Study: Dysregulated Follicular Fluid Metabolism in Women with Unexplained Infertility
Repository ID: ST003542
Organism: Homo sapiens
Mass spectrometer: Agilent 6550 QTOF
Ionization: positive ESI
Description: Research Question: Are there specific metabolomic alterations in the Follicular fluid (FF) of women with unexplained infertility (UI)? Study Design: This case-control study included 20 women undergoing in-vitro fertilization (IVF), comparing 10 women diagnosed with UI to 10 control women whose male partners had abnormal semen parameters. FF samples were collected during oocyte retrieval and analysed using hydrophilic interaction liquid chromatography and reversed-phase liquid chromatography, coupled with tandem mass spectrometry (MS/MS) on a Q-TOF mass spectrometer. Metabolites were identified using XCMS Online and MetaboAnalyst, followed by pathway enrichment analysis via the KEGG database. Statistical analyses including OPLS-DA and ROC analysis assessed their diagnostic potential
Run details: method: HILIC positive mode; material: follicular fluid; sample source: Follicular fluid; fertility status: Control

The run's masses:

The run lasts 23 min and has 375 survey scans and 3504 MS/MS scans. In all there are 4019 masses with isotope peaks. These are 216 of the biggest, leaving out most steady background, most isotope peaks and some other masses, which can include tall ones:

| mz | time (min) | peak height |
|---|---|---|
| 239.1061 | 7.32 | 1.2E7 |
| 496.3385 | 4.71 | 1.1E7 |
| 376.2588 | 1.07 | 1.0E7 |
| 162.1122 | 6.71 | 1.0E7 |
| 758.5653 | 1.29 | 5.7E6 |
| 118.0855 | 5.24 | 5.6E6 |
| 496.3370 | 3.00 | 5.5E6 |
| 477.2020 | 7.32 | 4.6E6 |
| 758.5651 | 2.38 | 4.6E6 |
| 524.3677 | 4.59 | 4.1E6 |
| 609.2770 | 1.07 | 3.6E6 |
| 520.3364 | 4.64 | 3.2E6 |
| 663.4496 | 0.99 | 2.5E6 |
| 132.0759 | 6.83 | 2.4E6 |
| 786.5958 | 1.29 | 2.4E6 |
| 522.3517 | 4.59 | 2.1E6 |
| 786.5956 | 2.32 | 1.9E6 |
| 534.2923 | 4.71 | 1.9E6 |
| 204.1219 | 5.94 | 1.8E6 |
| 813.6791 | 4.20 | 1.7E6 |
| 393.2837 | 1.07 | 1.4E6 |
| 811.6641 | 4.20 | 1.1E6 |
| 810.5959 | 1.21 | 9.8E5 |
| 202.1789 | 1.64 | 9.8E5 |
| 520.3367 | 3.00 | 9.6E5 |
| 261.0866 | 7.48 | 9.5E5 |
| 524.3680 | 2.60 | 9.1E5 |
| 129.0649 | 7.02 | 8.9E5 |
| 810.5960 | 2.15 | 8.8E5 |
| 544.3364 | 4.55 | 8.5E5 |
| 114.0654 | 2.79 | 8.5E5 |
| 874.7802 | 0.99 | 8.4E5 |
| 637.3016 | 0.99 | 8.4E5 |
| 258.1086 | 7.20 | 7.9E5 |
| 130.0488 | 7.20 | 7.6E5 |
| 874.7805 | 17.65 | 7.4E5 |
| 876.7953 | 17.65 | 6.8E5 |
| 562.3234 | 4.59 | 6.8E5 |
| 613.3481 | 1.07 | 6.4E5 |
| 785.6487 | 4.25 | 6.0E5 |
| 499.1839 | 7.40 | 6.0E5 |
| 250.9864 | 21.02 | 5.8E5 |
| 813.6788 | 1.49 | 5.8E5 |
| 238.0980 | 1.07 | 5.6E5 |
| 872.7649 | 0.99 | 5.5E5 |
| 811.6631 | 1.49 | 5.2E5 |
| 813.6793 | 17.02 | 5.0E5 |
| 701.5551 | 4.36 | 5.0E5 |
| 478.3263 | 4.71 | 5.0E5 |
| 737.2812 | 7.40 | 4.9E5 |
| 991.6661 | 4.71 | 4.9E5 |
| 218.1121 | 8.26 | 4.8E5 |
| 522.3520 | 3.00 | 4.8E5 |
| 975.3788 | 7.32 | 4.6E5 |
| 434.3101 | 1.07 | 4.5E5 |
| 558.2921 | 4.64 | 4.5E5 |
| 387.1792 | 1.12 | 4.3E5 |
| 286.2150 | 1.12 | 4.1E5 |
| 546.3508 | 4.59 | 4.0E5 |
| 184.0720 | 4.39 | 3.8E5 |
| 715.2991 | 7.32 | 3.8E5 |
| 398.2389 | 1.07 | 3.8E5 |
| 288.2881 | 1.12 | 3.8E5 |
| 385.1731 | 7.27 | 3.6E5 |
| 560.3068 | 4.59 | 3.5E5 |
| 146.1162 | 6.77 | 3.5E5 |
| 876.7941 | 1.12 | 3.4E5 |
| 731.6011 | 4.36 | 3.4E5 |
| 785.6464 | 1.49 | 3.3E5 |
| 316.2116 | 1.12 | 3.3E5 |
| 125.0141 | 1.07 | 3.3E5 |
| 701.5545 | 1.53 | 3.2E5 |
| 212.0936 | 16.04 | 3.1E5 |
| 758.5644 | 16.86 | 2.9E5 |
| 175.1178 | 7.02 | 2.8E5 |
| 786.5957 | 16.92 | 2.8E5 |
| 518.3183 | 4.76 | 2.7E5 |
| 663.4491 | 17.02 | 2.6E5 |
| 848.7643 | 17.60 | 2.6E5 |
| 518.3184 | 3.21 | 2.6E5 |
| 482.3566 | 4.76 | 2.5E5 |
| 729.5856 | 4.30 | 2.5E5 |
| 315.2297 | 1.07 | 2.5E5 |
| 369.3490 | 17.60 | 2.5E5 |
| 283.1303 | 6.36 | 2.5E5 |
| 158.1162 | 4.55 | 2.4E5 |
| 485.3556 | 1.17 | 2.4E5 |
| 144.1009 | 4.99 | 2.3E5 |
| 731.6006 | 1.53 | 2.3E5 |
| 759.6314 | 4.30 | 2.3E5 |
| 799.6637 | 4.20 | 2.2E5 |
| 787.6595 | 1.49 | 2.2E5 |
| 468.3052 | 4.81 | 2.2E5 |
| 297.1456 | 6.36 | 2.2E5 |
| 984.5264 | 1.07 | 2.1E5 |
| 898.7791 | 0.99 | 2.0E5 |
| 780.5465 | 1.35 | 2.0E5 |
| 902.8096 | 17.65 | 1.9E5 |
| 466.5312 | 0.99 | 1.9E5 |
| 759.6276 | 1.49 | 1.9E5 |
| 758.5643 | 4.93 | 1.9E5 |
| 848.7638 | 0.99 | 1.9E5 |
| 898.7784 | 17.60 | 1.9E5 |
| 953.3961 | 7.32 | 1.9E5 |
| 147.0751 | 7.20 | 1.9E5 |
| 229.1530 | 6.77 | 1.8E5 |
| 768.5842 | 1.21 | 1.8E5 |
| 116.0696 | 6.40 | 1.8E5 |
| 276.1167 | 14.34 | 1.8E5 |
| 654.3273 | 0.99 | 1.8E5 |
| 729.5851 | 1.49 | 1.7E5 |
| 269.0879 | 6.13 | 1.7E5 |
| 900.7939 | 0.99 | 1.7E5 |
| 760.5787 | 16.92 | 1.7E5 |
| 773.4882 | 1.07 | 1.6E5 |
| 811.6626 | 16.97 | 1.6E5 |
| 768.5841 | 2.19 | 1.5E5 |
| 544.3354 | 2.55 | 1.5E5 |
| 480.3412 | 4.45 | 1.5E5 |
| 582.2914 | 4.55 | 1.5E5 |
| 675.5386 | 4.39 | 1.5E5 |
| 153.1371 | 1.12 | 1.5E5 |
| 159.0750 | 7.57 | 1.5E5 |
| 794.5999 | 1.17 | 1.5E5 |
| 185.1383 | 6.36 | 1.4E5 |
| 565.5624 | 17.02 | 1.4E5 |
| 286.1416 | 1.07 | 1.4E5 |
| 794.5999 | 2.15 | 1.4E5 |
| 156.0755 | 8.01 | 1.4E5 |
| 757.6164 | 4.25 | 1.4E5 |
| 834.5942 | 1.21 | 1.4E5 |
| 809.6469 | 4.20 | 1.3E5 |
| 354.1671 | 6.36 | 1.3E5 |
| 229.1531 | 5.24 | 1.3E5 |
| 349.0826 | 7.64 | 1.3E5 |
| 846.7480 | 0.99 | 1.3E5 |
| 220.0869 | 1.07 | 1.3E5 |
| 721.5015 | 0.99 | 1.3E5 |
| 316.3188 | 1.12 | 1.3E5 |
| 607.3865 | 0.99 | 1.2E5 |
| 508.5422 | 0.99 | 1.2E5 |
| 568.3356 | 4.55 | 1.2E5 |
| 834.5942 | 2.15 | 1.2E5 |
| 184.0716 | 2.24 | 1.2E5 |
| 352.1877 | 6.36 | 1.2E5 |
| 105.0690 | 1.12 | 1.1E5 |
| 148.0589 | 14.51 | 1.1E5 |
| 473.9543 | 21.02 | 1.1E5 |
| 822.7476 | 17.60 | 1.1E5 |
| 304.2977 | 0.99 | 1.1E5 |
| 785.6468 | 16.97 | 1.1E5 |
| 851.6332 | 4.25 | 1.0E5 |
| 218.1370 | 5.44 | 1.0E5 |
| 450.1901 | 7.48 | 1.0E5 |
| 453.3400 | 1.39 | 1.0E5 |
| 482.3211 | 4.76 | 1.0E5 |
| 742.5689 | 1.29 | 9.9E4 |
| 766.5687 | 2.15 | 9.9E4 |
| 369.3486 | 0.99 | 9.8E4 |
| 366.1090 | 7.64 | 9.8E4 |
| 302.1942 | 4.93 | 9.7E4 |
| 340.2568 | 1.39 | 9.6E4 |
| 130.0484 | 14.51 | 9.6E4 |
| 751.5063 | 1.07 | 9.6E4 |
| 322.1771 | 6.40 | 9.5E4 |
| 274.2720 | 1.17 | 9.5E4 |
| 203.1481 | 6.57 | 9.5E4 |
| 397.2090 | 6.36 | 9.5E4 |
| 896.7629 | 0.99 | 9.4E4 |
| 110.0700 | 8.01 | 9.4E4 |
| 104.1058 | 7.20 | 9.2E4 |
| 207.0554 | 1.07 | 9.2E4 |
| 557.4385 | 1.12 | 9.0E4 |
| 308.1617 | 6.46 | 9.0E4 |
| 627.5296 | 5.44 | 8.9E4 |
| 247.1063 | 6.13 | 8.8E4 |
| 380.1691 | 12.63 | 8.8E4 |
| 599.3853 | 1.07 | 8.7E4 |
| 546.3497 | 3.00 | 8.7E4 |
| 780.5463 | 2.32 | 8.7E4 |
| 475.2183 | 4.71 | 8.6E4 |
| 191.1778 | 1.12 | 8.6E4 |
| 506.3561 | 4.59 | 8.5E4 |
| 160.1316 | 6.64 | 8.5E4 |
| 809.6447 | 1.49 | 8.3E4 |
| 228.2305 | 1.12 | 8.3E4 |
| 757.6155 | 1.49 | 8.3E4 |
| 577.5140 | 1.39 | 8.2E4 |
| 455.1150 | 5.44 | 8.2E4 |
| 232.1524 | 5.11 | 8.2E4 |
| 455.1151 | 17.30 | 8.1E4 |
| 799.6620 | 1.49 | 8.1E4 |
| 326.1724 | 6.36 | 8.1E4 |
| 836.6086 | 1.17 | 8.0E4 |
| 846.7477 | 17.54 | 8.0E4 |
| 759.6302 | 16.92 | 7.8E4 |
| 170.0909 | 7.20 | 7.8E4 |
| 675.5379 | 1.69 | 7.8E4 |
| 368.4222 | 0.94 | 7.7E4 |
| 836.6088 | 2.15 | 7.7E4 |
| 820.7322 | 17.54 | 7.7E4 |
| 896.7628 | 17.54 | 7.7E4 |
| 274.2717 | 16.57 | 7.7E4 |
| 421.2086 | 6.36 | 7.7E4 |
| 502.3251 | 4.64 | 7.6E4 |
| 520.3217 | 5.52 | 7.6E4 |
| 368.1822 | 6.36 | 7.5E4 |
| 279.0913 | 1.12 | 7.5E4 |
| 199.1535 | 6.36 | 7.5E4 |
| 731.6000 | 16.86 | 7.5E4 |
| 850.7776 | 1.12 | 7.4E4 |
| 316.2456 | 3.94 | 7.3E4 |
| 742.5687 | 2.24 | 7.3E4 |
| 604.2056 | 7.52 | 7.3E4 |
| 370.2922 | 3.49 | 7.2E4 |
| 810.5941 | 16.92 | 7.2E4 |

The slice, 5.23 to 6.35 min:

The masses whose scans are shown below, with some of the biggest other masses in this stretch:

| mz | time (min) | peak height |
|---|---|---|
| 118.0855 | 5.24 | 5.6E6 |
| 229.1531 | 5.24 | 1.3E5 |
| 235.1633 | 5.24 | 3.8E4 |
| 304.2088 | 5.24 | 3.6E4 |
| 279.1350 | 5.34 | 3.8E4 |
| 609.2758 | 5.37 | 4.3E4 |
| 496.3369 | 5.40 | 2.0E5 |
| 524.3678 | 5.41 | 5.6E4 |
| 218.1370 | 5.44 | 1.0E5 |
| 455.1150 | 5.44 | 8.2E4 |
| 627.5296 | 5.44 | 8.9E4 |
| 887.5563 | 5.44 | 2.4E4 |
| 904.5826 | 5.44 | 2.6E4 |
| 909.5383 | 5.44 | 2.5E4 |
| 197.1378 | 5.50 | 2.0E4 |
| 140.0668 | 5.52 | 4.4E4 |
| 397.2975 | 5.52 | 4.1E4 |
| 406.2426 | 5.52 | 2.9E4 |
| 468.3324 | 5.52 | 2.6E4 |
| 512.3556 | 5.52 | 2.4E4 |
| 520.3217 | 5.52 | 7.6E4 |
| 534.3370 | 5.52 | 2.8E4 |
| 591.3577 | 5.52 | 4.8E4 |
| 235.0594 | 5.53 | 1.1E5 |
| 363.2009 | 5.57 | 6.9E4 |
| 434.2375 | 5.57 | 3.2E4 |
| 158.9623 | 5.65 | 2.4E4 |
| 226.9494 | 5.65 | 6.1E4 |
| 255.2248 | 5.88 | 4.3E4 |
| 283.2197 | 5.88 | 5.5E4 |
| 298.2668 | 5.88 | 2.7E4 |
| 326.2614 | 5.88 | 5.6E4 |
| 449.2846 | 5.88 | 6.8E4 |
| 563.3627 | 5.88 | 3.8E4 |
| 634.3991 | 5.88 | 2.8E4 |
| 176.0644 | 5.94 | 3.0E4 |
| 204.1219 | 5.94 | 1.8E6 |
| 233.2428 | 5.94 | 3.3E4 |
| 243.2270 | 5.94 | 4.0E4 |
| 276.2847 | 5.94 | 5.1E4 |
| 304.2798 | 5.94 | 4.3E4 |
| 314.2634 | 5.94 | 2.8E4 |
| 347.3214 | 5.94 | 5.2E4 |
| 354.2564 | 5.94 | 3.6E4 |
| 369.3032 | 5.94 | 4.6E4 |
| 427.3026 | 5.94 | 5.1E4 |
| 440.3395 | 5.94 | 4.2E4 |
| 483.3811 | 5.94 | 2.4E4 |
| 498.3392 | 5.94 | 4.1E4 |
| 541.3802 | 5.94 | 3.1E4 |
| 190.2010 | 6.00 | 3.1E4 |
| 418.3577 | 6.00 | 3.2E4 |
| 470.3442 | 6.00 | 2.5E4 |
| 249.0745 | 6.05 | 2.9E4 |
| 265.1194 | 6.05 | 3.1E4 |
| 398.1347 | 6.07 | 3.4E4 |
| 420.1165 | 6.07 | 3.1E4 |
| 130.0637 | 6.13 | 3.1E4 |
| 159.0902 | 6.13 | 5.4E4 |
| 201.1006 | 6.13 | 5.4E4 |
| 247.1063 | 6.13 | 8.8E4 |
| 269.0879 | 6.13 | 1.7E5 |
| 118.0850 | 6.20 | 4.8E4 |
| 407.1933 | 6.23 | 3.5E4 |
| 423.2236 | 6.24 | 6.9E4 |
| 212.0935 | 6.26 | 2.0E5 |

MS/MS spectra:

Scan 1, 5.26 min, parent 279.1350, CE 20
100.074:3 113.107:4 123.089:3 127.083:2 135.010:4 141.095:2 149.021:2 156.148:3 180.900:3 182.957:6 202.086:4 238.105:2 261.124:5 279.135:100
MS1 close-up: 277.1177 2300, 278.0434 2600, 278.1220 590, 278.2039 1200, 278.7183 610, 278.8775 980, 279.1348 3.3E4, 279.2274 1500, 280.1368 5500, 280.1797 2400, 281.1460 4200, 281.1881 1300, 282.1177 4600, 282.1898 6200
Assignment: Precursor loses H2O to 261.124. Low-mass fragments fit 113.107 C6H13N2+.

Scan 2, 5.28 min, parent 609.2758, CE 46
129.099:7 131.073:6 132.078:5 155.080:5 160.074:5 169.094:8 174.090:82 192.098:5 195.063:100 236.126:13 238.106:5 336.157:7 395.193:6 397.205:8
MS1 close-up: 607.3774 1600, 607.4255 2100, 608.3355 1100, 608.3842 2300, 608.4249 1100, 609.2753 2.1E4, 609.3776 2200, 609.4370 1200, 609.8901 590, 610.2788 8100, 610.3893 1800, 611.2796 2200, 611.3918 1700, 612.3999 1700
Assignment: Tentative: Reserpine (C33H40N2O9, [M+H]+), COC(=O)C1C2CC3c4[nH]c5cc(OC)ccc5c4CCN3CC2CC(OC(=O)c2cc(OC)c(OC)c(OC)c2)C1OC, or a close isomer. Belongs to Alkaloids and derivatives > Yohimbine alkaloids.
Peak assignments: 395.193 = C23H27N2O4+ | 336.157 = C21H22NO3+ | 236.126 = C13H18NO3+ | 195.063 = C10H11O4+ | 174.090 = C11H12NO+ | 160.074 = C10H10NO+

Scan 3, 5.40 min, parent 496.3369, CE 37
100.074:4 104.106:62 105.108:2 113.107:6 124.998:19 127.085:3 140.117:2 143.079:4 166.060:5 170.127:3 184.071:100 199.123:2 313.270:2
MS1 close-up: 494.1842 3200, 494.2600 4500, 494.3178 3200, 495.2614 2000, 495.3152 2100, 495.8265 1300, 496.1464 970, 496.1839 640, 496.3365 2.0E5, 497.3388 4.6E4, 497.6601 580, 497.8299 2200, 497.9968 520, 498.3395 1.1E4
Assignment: Lipid: LPC 16:0 (C24H50NO7P, [M+H]+). Branching and the place of the chain on the backbone are not determined.
Peak assignments: 184.071 = C5H15NO4P+ | 124.998 = C2H6O4P+ | 104.106 = C5H14NO+

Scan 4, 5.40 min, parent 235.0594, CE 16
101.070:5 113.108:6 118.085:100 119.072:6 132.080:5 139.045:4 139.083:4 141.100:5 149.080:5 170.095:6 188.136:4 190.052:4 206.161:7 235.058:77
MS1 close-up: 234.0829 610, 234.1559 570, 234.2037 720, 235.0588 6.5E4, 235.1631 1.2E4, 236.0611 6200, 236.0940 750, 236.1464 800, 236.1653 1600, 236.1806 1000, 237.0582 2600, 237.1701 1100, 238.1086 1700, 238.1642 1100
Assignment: Low-mass fragments fit 118.085 C5H12NO2+.

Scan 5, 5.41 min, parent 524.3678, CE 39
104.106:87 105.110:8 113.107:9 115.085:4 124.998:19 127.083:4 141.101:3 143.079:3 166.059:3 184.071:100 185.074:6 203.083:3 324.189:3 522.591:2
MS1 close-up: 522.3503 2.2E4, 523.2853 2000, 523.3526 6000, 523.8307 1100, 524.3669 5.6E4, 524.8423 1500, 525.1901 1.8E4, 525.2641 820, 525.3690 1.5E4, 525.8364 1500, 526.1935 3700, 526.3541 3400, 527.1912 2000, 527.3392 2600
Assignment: Level 3: LPC 18:0 | C26H54NO7P | [M+H]+.
Peak assignments: 184.071 = C5H15NO4P+ | 124.998 = C2H6O4P+ | 104.106 = C5H14NO+

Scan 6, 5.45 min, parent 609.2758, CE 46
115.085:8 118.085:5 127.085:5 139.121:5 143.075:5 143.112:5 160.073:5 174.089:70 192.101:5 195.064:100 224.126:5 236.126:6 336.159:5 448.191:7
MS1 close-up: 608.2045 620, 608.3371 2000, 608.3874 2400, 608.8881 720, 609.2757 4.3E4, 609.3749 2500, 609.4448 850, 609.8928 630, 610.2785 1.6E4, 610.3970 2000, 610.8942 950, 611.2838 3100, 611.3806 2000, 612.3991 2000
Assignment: [M+H]+ of C33H40N2O9. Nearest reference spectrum Reserpine, COC(=O)C1C2CC3c4[nH]c5cc(OC)ccc5c4CCN3CC2CC(OC(=O)c2cc(OC)c(OC)c(OC)c2)C1OC; the fit is partial, so an isomer is as likely. Belongs to Yohimbine alkaloids.
Peak assignments: 236.126 = C13H18NO3+ | 224.126 = C12H18NO3+ | 195.064 = C10H11O4+ | 192.101 = C11H14NO2+ | 174.089 = C11H12NO+

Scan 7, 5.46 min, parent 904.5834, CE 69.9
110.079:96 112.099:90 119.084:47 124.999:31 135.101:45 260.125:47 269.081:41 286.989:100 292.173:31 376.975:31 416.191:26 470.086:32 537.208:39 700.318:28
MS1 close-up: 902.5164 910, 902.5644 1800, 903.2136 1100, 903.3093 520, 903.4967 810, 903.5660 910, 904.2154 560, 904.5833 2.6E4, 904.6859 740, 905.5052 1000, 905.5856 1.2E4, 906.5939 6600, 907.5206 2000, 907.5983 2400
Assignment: Low-mass fragments fit 119.084 C9H11+.

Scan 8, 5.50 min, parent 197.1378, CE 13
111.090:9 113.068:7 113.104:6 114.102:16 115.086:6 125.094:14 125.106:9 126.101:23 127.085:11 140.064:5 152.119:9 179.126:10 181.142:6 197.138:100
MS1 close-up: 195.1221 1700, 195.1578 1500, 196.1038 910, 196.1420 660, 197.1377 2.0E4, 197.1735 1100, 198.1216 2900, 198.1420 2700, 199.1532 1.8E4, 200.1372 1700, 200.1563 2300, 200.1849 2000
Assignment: Low-mass fragments fit 125.106 C7H13N2+, 115.086 C5H11N2O+, 114.102 C5H12N3+.

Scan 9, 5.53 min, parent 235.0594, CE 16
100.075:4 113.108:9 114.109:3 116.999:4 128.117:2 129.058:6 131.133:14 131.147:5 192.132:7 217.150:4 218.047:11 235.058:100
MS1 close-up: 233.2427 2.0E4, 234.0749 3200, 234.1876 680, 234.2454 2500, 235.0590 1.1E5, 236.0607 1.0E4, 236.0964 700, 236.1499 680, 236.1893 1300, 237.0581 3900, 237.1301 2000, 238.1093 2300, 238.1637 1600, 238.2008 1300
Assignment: Low-mass fragments fit 100.075 C5H10NO+.

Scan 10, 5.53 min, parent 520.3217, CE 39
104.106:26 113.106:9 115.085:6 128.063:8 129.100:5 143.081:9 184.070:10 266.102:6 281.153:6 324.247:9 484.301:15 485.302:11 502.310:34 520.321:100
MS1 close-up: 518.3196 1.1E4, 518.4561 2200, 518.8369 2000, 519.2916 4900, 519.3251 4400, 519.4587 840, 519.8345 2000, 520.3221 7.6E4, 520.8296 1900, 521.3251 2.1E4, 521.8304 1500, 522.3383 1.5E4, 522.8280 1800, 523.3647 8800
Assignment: Ranked ion formulas (unconfirmed): C28H43N5NaO3+, score 0.12. Precursor loses H2O to 502.310, 2 H2O to 484.301. Low-mass fragments fit 143.081 C6H11N2O2+, 115.085 C5H11N2O+, 113.106 C6H13N2+, 104.106 C5H14NO+.

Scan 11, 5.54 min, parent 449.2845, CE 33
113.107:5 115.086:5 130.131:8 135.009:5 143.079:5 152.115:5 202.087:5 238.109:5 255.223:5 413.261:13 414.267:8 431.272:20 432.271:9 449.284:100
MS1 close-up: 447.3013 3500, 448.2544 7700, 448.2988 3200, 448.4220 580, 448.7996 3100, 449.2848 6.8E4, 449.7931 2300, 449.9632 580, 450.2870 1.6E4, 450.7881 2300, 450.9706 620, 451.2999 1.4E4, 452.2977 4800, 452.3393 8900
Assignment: Precursor loses H2O to 431.272. Low-mass fragments fit 115.086 C5H11N2O+, 113.107 C6H13N2+.

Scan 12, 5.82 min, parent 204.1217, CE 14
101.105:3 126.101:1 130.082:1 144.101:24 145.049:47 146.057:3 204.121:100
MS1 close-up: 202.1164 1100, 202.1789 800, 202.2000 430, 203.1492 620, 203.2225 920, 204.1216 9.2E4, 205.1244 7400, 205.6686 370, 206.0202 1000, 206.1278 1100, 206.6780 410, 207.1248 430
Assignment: Composition C9H18NO4+; not identified further. Confidence 0.98.
Peak assignments: 204.121 = C9H18NO4+ (precursor) | 145.049 = C6H9O4+ (C3H9N lost) | 144.101 = C7H14NO2+ (C2H4O2 lost)

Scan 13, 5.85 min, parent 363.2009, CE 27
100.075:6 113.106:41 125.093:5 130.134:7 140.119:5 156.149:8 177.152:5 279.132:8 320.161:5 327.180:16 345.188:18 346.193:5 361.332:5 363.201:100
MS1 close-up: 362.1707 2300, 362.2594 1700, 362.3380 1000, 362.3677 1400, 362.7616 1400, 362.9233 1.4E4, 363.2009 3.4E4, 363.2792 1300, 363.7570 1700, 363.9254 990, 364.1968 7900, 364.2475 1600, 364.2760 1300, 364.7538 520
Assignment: Best ion formula, uncertain: C21H28N2NaO2+. Another ion of the same compound would help confirm this. Confidence 0.65.
Peak assignments: 363.201 = C21H28N2NaO2+ (precursor) | 125.093 = C6H14NaO+ | 113.106 = C6H13N2+ | 100.075 = C5H10NO+

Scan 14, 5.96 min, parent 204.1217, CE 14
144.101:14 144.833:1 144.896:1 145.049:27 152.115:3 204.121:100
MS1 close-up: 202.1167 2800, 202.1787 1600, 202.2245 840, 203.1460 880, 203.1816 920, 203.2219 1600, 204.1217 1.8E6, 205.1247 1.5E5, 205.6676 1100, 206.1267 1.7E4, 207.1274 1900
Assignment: Composition C9H18NO4+; not identified further. Confidence 1.00.
Peak assignments: 204.121 = C9H18NO4+ (precursor) | 145.049 = C6H9O4+ (C3H9N lost) | 144.101 = C7H14NO2+ (C2H4O2 lost)

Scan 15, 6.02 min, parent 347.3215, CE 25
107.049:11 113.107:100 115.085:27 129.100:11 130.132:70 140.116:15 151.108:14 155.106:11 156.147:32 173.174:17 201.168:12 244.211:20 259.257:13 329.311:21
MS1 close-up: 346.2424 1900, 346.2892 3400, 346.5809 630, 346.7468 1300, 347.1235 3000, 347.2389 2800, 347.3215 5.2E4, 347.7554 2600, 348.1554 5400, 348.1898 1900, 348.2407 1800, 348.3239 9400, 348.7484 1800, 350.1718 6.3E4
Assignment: Precursor loses H2O to 329.311. Low-mass fragments fit 130.132 C6H16N3+, 115.085 C5H11N2O+, 113.107 C6H13N2+, 107.049 C7H7O+.

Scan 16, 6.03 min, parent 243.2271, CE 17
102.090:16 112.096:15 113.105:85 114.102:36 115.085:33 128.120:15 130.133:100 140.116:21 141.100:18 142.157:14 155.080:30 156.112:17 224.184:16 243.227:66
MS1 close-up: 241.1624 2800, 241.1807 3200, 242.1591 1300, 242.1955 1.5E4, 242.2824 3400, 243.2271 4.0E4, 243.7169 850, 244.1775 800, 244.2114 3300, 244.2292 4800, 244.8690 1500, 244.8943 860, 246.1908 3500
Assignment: Low-mass fragments fit 130.133 C6H16N3+, 114.102 C5H12N3+.

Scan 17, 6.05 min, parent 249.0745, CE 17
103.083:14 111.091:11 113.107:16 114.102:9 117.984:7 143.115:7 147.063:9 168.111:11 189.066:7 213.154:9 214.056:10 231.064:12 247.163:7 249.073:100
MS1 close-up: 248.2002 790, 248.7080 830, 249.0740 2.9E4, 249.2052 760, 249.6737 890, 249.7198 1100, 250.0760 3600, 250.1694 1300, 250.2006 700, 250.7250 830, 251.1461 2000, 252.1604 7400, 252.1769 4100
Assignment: Precursor loses H2O to 231.064. Low-mass fragments fit 114.102 C5H12N3+, 111.091 C6H11N2+.

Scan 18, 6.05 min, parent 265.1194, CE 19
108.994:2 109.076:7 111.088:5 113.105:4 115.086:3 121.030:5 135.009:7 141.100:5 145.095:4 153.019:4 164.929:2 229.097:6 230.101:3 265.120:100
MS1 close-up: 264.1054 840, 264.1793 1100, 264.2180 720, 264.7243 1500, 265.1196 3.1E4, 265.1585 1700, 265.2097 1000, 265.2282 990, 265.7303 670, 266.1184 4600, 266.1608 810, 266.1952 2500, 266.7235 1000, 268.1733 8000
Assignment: Best ion formula, uncertain: C10H21N2O4S+. Another ion of the same compound would help confirm this. Confidence 0.84.
Peak assignments: 265.120 = C10H21N2O4S+ (precursor) | 153.019 = C4H9O4S+ | 145.095 = C6H13N2O2+ | 141.100 = C7H13N2O+ | 135.009 = C4H7O3S+ | 121.030 = C4H9O2S+ | 115.086 = C5H11N2O+ | 109.076 = C6H9N2+ | 108.994 = C2H5O3S+

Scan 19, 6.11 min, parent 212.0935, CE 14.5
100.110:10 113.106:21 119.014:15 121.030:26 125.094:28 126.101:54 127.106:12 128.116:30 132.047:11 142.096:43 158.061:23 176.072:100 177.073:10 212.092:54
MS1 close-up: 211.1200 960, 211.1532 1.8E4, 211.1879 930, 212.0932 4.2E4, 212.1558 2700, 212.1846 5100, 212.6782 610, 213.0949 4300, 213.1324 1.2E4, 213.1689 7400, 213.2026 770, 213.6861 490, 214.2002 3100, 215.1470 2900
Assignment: Precursor loses 2 H2O to 176.072, 3 H2O to 158.061, C3H9NO2 to 121.030. Low-mass fragments fit 126.101 C6H12N3+.

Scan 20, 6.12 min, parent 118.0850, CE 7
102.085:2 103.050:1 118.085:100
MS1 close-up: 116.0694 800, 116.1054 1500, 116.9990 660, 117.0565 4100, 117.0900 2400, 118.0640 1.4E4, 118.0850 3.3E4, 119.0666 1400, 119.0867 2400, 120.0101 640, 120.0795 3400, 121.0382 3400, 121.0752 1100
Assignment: Best ion formula, uncertain: C5H12NO2+. A better scan would help confirm this.

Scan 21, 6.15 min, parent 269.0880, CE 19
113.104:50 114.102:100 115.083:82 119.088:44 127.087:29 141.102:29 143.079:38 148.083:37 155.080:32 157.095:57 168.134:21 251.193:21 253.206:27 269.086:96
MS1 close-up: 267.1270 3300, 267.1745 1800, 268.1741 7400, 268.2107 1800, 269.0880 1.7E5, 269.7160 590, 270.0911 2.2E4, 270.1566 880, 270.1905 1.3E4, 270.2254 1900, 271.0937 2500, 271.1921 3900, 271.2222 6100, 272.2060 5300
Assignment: Best ion formula, uncertain: C13H14N2NaO3+. Another ion of the same compound would help confirm this.

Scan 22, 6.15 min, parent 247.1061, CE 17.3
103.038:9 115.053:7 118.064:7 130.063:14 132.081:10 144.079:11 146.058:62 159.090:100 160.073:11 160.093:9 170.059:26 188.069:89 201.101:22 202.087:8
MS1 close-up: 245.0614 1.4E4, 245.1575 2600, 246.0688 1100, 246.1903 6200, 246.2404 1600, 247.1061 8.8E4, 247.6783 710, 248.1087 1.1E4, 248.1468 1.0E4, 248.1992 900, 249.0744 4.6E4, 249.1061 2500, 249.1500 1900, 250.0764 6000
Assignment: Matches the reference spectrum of N-Acetyltryptophan. Formula C13H14N2O3, ion [M+H]+, structure CC(=O)NC(Cc1c[nH]c2ccccc12)C(=O)O. (Carboxylic acids and derivatives).
Peak assignments: 201.101 = C12H13N2O+ (CH2O2 lost) | 188.069 = C11H10NO2+ (C2H5NO lost) | 170.059 = C11H8NO+ (C2H7NO2 lost) | 159.090 = C10H11N2+ tryptophan immonium | 146.058 = C9H8NO+ | 144.079 = C10H10N+ | 130.063 = C9H8N+ indolylmethyl (quinolinium) | 118.064 = C8H8N+ | 115.053 = C9H7+

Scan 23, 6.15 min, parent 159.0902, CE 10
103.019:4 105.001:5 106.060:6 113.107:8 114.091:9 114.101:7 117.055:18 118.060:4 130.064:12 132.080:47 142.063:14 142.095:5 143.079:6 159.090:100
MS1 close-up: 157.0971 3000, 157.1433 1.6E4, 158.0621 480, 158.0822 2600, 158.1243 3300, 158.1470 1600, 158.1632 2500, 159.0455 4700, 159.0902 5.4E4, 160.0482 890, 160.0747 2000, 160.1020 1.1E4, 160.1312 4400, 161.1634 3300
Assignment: Comes out with scan 22, which has this ion among its fragments, so it may be a piece broken off in the ion source. From this scan alone: Ion C10H11N2+, likely [M+H]+ of C10H10N2; structure open. Confidence 0.92.
Peak assignments: 159.090 = C10H11N2+ (precursor) | 142.063 = C10H8N+ (NH3 lost) | 132.080 = C9H10N+ (HCN lost) | 130.064 = C9H8N+ (CH3N lost)
Possible structures for C10H10N2 [M+H]+ (probability): 1,5-Naphthalenediamine, Nc1cccc2c(N)cccc12 (0.10) | not listed (0.90)

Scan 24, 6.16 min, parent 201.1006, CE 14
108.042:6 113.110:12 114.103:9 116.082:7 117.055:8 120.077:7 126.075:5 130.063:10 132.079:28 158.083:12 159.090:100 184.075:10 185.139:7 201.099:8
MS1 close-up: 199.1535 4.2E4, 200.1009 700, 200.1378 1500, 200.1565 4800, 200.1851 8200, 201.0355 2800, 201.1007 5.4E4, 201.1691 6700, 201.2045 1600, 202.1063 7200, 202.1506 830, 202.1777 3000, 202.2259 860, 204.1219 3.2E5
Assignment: Elutes with scan 22, whose fragments include this mass, so it may be a piece broken off in the ion source. From this scan alone: Ion C12H13N2O+, likely [M+H]+ of C12H12N2O; structure open. Confidence 0.77.
Peak assignments: 201.099 = C12H13N2O+ (precursor) | 159.090 = C10H11N2+ (C2H2O lost) | 158.083 = C10H10N2+• | 132.079 = C9H10N+ (C3H3NO lost)

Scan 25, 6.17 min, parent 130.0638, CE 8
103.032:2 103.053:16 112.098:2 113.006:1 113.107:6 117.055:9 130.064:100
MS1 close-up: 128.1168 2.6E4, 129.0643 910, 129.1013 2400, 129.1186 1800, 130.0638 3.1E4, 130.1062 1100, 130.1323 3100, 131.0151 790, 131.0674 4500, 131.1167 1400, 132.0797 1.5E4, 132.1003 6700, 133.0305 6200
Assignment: Elutes with scan 22, whose fragments include this mass, so it may be a piece formed before the scan. From this scan alone: Ion C9H8N+, likely [M+H]+ of C9H7N; structure open. Confidence 0.74.
Peak assignments: 130.064 = C9H8N+ (precursor) | 117.055 = C8H7N+• | 103.053 = C8H7+ (HCN lost)

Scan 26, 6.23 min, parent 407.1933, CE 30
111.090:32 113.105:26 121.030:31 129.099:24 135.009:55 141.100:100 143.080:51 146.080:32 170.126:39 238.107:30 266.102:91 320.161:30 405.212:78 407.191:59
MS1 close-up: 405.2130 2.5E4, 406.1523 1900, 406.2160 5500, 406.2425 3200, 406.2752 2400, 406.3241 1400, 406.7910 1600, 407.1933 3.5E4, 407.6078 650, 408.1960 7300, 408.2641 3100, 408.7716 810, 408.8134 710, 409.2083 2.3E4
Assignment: Low-mass fragments fit 146.080 C6H12NO3+, 143.080 C6H11N2O2+, 111.090 C6H11N2+.

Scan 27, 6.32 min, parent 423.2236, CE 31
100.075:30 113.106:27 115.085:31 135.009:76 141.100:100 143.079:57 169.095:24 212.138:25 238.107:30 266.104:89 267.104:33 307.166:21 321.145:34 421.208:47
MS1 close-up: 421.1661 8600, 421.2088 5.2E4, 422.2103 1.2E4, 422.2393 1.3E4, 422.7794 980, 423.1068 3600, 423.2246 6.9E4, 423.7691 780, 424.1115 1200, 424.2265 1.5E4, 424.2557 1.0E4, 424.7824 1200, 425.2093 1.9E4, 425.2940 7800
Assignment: Low-mass fragments fit 115.085 C5H11N2O+, 113.106 C6H13N2+, 100.075 C5H10NO+.

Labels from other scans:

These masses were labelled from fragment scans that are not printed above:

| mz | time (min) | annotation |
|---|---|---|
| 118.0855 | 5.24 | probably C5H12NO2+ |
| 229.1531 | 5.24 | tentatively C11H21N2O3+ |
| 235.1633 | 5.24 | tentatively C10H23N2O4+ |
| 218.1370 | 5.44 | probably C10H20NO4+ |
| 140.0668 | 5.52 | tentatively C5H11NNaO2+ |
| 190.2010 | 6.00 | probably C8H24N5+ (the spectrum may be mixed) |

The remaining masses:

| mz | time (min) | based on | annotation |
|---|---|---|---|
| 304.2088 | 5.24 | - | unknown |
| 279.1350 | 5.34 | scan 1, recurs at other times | unknown (perhaps background, or a peak's tail) |
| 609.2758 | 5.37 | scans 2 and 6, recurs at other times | tentatively Reserpine or an isomer, C33H40N2O9 [M+H]+, often an added standard (perhaps background, or a peak's tail) |
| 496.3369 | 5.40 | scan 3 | LPC 16:0, C24H50NO7P [M+H]+ |
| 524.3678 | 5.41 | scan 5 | LPC 18:0, C26H54NO7P [M+H]+ |
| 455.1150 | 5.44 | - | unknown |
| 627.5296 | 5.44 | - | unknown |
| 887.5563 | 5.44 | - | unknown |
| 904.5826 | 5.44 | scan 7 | unknown |
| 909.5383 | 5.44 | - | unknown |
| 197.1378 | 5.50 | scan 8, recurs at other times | unknown (perhaps background, or a peak's tail) |
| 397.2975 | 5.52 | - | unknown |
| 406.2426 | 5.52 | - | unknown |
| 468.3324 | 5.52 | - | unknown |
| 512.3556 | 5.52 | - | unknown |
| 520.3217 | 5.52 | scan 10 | unknown |
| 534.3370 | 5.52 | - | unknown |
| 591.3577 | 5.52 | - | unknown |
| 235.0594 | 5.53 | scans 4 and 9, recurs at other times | unknown (perhaps background, or a peak's tail) |
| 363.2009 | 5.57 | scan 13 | tentatively C21H28N2NaO2+ |
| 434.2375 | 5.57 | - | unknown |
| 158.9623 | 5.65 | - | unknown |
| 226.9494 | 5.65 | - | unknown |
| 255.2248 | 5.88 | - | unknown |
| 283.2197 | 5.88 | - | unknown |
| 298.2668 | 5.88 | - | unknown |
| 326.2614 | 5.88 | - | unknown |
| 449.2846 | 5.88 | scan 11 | unknown |
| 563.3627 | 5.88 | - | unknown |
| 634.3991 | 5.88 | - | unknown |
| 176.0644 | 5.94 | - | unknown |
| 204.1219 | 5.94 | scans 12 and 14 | C9H18NO4+ |
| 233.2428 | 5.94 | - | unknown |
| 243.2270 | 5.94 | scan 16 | unknown |
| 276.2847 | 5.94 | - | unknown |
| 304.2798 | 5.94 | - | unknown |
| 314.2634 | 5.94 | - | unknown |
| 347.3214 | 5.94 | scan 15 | unknown |
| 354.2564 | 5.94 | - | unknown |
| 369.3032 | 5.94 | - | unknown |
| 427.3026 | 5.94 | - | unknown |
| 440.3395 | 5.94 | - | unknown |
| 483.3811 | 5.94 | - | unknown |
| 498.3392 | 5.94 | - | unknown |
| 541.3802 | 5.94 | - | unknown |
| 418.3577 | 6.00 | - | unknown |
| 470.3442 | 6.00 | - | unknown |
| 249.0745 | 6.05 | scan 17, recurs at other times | unknown (perhaps background, or a peak's tail) |
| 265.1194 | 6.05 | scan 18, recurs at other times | tentatively C10H21N2O4S+ (perhaps background, or a peak's tail) |
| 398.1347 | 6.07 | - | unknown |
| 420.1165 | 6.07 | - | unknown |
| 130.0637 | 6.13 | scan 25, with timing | C9H8N+, probably an in-source fragment of the molecule that gives 247.1063 (putatively N-Acetyltryptophan) |
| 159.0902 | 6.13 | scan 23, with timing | C10H11N2+, probably an in-source fragment of the molecule that gives 247.1063 (putatively N-Acetyltryptophan) |
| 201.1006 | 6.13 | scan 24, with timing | C12H13N2O+, probably an in-source fragment of the molecule that gives 247.1063 (putatively N-Acetyltryptophan) |
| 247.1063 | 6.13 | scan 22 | putatively N-Acetyltryptophan, C13H14N2O3 [M+H]+ |
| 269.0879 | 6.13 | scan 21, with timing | probably [M+Na]+ of the molecule that gives 247.1063 (putatively N-Acetyltryptophan) |
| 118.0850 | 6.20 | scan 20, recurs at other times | tentatively C5H12NO2+ (perhaps background, or a peak's tail) |
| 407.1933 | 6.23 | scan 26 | unknown |
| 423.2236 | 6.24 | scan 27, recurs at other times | unknown (perhaps background, or a peak's tail) |
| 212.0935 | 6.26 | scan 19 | unknown |

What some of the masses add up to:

- At 6.13 min, 5 masses probably come from one molecule, putatively N-Acetyltryptophan (C13H14N2O3): 247.1063 [M+H]+, 269.0879 [M+Na]+, 130.0637 fragment, 159.0902 fragment and 201.1006 fragment.